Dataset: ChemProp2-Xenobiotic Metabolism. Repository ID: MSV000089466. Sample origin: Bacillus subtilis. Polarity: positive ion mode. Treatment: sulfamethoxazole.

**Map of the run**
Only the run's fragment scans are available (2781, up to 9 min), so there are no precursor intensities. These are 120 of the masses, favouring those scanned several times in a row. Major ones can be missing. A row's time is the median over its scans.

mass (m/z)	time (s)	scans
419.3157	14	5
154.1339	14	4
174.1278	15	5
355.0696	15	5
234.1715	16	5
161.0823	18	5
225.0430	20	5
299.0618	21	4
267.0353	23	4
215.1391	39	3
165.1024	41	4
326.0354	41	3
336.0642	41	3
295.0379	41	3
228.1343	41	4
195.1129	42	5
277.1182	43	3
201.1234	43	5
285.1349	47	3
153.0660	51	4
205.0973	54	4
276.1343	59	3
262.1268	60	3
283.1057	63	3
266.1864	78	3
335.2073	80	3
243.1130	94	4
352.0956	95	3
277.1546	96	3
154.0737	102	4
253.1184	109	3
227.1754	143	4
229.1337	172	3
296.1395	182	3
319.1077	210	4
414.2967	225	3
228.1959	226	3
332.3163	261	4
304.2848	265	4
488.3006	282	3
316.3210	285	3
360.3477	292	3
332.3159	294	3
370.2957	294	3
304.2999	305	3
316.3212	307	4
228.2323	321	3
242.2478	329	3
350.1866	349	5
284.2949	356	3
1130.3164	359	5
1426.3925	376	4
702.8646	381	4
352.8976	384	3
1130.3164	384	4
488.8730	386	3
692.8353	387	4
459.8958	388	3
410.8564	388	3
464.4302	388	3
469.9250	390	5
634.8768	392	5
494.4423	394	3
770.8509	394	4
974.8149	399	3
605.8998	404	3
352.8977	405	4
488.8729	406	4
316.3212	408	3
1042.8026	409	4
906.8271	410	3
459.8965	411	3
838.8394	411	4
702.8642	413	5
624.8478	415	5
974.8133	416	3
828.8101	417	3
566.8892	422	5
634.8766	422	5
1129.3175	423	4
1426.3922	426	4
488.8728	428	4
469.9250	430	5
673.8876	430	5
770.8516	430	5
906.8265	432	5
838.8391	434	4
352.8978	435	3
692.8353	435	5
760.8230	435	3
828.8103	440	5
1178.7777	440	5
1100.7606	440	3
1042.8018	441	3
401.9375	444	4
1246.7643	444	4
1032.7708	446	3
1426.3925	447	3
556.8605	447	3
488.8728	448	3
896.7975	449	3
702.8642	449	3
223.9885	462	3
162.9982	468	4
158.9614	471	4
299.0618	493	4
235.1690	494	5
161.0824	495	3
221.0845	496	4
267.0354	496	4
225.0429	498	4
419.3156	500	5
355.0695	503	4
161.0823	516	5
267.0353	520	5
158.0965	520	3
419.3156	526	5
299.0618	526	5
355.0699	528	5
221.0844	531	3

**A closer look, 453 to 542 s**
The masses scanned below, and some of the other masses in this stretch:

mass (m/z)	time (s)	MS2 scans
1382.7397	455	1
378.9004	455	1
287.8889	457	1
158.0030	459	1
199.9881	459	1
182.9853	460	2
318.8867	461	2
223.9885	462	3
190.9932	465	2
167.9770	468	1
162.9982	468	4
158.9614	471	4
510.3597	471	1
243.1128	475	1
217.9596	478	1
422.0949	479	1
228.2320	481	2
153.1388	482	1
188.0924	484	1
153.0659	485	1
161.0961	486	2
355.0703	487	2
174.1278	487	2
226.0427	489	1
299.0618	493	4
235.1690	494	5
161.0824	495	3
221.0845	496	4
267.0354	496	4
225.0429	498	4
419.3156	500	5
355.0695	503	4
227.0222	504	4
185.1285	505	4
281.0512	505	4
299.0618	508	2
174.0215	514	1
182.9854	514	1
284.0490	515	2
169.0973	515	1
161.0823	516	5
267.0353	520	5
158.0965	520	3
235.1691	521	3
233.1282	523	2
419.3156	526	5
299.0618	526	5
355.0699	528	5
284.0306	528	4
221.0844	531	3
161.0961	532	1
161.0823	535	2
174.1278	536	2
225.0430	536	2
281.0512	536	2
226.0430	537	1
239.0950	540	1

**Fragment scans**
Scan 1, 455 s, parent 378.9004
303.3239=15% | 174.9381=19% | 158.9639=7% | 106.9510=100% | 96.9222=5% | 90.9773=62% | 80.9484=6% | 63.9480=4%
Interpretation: Reads as inorganic or metal-containing ion.

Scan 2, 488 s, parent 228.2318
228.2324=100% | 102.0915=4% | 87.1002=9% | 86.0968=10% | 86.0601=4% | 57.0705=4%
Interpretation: Best ion formula, uncertain: C14H30NO+.
Peak formulas, by exact mass:
- 57.0705 = C4H9+
- 86.0601 = C4H8NO+
- 86.0968 = C5H12N+
- 102.0915 = C5H12NO+
- 228.2324 = C14H30NO+ precursor

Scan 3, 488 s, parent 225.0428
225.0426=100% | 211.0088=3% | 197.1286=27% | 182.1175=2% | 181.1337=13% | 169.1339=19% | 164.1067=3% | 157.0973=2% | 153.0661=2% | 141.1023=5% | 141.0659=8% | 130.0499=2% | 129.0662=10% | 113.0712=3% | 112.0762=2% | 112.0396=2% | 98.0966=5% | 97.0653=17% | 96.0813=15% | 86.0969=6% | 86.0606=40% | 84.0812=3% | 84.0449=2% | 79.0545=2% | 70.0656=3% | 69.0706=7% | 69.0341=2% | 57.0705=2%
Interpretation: By mass alone: 113.0712 C5H9N2O+, 112.0396 C5H6NO2+, 97.0653 C6H9O+, 86.0606 C4H8NO+, 84.0449 C4H6NO+, 70.0656 C4H8N+.

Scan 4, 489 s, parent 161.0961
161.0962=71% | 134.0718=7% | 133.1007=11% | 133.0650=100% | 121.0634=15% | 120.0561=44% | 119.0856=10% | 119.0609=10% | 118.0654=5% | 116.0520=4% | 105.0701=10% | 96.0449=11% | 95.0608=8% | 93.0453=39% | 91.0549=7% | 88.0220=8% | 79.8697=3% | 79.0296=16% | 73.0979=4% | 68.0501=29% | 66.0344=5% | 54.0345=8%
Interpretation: Best ion formula, uncertain: C11H13O+.

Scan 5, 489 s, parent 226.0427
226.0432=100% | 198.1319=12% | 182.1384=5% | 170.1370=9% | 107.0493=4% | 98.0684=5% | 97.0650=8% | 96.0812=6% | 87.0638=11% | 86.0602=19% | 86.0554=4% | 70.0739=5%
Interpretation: Unknown.

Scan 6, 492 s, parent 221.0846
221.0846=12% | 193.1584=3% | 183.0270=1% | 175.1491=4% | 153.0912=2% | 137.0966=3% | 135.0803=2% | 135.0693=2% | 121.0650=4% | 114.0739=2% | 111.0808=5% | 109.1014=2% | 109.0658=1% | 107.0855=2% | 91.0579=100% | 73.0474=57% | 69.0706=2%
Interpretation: Reads as metal adduct ion. This scan alone may not settle the call.

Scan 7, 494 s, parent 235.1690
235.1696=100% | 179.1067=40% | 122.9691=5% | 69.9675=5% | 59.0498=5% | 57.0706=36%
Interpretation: Ion C15H23O2+, likely [M+H]+ of C15H22O2; structure open.
Peak formulas, by exact mass:
- 57.0706 = C4H9+
- 59.0498 = C3H7O+
- 179.1067 = C11H15O2+
- 235.1696 = C15H23O2+ precursor
Structure candidates for C15H22O2 [M+H]+, most likely first:
- 3,5-Ditert-butyl-4-hydroxybenzaldehyde, CC(C)(C)c1cc(C=O)cc(C(C)(C)C)c1O 0.34
- not listed 0.66

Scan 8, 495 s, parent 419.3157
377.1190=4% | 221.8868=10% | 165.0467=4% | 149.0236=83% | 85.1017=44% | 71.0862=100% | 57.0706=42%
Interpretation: Ion C26H43O4+, likely [M+H]+ of C26H42O4; structure open. Class: Benzene and substituted derivatives.
Peak formulas, by exact mass:
- 57.0706 = C4H9+
- 71.0862 = C5H11+
- 85.1017 = C6H13+
- 149.0236 = C8H5O3+

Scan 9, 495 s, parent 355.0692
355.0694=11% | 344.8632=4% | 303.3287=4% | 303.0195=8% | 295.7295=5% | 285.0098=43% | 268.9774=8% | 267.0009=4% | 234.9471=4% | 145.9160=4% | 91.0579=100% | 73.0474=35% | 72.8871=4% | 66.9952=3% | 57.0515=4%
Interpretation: Reads as siloxane background ion.

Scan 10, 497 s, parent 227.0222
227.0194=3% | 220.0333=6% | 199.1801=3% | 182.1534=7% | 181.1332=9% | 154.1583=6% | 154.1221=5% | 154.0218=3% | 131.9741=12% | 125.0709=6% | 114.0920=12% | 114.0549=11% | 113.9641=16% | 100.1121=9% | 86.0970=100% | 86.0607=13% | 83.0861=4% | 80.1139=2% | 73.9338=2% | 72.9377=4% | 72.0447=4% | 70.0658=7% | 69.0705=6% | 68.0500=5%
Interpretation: Reads as inorganic or metal-containing ion. This scan alone may not settle the call.

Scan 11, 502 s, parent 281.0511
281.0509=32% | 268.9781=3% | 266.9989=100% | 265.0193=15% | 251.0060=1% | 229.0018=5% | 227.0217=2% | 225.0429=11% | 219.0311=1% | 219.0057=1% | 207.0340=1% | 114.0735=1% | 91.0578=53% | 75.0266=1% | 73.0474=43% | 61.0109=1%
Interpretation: Reads as siloxane background ion.

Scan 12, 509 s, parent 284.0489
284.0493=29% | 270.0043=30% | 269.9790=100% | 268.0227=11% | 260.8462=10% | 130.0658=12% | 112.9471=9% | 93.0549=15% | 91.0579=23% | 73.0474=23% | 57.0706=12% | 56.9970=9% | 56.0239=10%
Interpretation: By mass alone: 130.0658 C9H8N+, 93.0549 C3H9O3+, 56.9970 C2HO2+.

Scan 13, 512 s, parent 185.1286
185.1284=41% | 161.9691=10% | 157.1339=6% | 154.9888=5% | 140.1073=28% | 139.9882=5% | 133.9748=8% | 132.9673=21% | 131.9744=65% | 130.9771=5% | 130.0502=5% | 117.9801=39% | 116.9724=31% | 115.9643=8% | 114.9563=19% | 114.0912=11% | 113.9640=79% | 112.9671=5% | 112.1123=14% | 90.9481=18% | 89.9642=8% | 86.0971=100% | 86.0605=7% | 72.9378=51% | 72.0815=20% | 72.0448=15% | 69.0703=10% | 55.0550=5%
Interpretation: Ion C9H17N2O2+, likely [M+H]+ of C9H16N2O2; structure open. Some main peaks are unassigned, so the spectrum may be mixed.

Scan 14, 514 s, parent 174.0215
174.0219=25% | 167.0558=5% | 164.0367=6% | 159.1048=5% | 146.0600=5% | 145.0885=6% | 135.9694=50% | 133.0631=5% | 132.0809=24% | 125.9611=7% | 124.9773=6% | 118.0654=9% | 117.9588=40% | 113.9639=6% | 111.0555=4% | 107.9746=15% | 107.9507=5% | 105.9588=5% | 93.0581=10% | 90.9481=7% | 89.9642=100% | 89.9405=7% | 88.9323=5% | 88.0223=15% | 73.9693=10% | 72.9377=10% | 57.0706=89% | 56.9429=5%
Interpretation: Reads as inorganic or metal-containing ion.

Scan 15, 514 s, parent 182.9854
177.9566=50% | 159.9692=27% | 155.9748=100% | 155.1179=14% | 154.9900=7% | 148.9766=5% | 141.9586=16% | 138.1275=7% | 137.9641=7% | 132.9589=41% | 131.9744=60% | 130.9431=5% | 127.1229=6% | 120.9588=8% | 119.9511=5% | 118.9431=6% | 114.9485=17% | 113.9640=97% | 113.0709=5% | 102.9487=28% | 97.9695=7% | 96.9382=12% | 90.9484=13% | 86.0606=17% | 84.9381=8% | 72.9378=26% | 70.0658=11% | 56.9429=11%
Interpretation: Reads as inorganic or metal-containing ion.

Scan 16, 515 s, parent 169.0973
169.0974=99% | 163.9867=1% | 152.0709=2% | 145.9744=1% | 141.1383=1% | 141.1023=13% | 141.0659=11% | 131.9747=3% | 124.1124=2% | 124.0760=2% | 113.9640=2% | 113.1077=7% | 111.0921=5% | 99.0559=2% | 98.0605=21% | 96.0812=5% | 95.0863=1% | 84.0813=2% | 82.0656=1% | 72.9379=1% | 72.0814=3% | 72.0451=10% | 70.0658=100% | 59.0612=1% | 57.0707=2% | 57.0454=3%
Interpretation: Ion C8H13N2O2+, likely [M+H]+ of C8H12N2O2; structure open. Class: Carboxylic acids and derivatives.
Peak formulas, by exact mass:
- 70.0658 = C4H8N+
- 72.0451 = C3H6NO+
- 96.0812 = C6H10N+
- 98.0605 = C5H8NO+
- 111.0921 = C6H11N2+
- 113.1077 = C6H13N2+
- 141.0659 = C6H9N2O2+
- 141.1023 = C7H13N2O+
- 169.0974 = C8H13N2O2+ precursor
Structure candidates for C8H12N2O2 [M+H]+, most likely first:
- Cyclo(-Ala-Pro), CC1N=C(O)C2CCCN2C1=O 0.55
- not listed 0.45

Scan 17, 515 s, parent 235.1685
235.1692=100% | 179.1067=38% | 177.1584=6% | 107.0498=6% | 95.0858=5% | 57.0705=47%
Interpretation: [M+H]+ of C15H22O2; best candidate, uncertain: 3,5-Ditert-butyl-4-hydroxybenzaldehyde, CC(C)(C)c1cc(C=O)cc(C(C)(C)C)c1O.
Peak formulas, by exact mass:
- 57.0705 = C4H9+
- 95.0858 = C7H11+
- 107.0498 = C7H7O+
- 179.1067 = C11H15O2+
- 235.1692 = C15H23O2+ precursor
Structure candidates for C15H22O2 [M+H]+, most likely first:
- 3,5-Ditert-butyl-4-hydroxybenzaldehyde, CC(C)(C)c1cc(C=O)cc(C(C)(C)C)c1O 0.58
- 3,5-Di-tert-butylsalicylaldehyde, CC(C)(C)c1cc(C=O)c(O)c(C(C)(C)C)c1 0.06
- not listed 0.36

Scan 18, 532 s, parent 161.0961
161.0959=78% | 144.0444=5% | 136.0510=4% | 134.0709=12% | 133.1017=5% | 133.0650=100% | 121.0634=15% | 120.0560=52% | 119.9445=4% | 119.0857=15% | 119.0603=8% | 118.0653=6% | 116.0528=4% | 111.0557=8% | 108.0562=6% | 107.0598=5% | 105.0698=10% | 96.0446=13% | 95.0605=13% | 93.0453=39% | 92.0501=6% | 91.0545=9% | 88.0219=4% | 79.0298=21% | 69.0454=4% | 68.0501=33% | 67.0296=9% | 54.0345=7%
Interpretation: Best ion formula, uncertain: C11H13O+.

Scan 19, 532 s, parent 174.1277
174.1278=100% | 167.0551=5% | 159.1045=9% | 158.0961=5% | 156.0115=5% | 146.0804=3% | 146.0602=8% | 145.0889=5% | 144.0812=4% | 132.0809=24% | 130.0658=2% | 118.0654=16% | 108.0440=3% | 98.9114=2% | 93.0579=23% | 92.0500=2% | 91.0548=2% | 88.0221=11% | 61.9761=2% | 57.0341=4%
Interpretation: [M+H]+ of C12H15N; a weak lead is 2,2,4-Trimethyl-1,2-dihydroquinoline, CC1=CC(C)(C)Nc2ccccc21 or something close to it.
Peak formulas, by exact mass:
- 91.0548 = C7H7+
- 92.0500 = C6H6N+
- 93.0579 = C6H7N+•
- 118.0654 = C8H8N+
- 130.0658 = C9H8N+
- 132.0809 = C9H10N+
- 144.0812 = C10H10N+
- 145.0889 = C10H11N+•
- 158.0961 = C11H12N+
- 159.1045 = C11H13N+•
- 174.1278 = C12H16N+ precursor
Structure candidates for C12H15N [M+H]+, most likely first:
- 2,2,4-Trimethyl-1,2-dihydroquinoline, CC1=CC(C)(C)Nc2ccccc21 0.38
- not listed 0.62

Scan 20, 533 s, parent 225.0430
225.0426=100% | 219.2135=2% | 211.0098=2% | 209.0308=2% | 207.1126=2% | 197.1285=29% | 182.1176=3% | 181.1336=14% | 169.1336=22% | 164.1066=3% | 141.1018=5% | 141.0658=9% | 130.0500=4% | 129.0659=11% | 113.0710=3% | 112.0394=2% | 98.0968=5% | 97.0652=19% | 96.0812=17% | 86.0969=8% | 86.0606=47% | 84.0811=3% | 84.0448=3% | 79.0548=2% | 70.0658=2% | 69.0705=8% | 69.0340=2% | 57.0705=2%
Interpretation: By mass alone: 113.0710 C5H9N2O+, 97.0652 C6H9O+, 86.0606 C4H8NO+, 84.0448 C4H6NO+.

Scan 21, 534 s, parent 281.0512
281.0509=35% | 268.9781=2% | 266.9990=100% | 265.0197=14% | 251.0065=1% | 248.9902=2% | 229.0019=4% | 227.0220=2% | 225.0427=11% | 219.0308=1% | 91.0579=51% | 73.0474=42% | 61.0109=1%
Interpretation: Reads as siloxane background ion.

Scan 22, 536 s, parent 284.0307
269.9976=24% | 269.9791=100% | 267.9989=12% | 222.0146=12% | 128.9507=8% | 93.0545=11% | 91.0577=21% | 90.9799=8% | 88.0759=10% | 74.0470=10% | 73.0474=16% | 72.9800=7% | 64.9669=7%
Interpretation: No confident match or formula.

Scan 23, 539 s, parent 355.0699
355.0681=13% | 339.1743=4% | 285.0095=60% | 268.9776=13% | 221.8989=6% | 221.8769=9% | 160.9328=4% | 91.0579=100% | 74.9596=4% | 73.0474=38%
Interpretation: Reads as siloxane background ion.

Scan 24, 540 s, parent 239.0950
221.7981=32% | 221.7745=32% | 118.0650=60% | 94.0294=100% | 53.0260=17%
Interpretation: By mass alone: 118.0650 C8H8N+, 94.0294 C5H4NO+.

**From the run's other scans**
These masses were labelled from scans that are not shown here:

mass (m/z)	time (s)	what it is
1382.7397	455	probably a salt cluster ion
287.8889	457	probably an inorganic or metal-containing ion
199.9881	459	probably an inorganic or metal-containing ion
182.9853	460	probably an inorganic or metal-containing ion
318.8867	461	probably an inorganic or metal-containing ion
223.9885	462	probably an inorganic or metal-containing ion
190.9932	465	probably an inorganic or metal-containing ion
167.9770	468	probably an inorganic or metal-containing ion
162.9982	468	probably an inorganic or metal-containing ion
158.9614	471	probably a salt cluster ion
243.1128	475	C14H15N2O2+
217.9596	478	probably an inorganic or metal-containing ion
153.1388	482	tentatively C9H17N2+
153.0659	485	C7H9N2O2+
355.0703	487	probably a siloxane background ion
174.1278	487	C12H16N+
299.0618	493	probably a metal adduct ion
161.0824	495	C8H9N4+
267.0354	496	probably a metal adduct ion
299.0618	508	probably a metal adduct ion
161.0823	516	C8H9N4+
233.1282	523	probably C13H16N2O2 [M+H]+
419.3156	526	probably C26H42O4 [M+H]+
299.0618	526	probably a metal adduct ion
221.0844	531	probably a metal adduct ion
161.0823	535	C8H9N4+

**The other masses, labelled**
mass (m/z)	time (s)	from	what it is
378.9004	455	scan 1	probably an inorganic or metal-containing ion
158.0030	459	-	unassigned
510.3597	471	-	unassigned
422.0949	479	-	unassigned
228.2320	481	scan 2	tentatively C14H30NO+
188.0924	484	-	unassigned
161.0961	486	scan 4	tentatively C11H13O+
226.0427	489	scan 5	unassigned
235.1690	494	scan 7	probably C15H22O2 [M+H]+
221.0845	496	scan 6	probably a metal adduct ion
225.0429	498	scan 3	unassigned
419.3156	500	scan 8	probably C26H42O4 [M+H]+
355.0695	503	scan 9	probably a siloxane background ion
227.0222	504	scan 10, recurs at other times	probably an inorganic or metal-containing ion (perhaps background, or a peak's tail)
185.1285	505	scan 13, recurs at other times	probably C9H16N2O2 [M+H]+ (the spectrum may be mixed) (perhaps background, or a peak's tail)
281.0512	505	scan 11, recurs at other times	probably a siloxane background ion (perhaps background, or a peak's tail)
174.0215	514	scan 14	probably an inorganic or metal-containing ion
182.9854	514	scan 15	probably an inorganic or metal-containing ion
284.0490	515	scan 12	unassigned
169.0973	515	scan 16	probably C8H12N2O2 [M+H]+
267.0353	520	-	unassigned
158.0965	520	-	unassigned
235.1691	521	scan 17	tentatively 3,5-Ditert-butyl-4-hydroxybenzaldehyde, C15H22O2 [M+H]+, usually a lab contaminant
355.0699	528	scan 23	probably a siloxane background ion
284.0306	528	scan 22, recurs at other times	unassigned (perhaps background, or a peak's tail)
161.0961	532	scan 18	tentatively C11H13O+
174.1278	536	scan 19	tentatively 2,2,4-Trimethyl-1,2-dihydroquinoline or an isomer, C12H15N [M+H]+, usually a lab contaminant
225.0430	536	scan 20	unassigned
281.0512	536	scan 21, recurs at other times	probably a siloxane background ion (perhaps background, or a peak's tail)
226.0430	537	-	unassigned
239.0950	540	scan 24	unassigned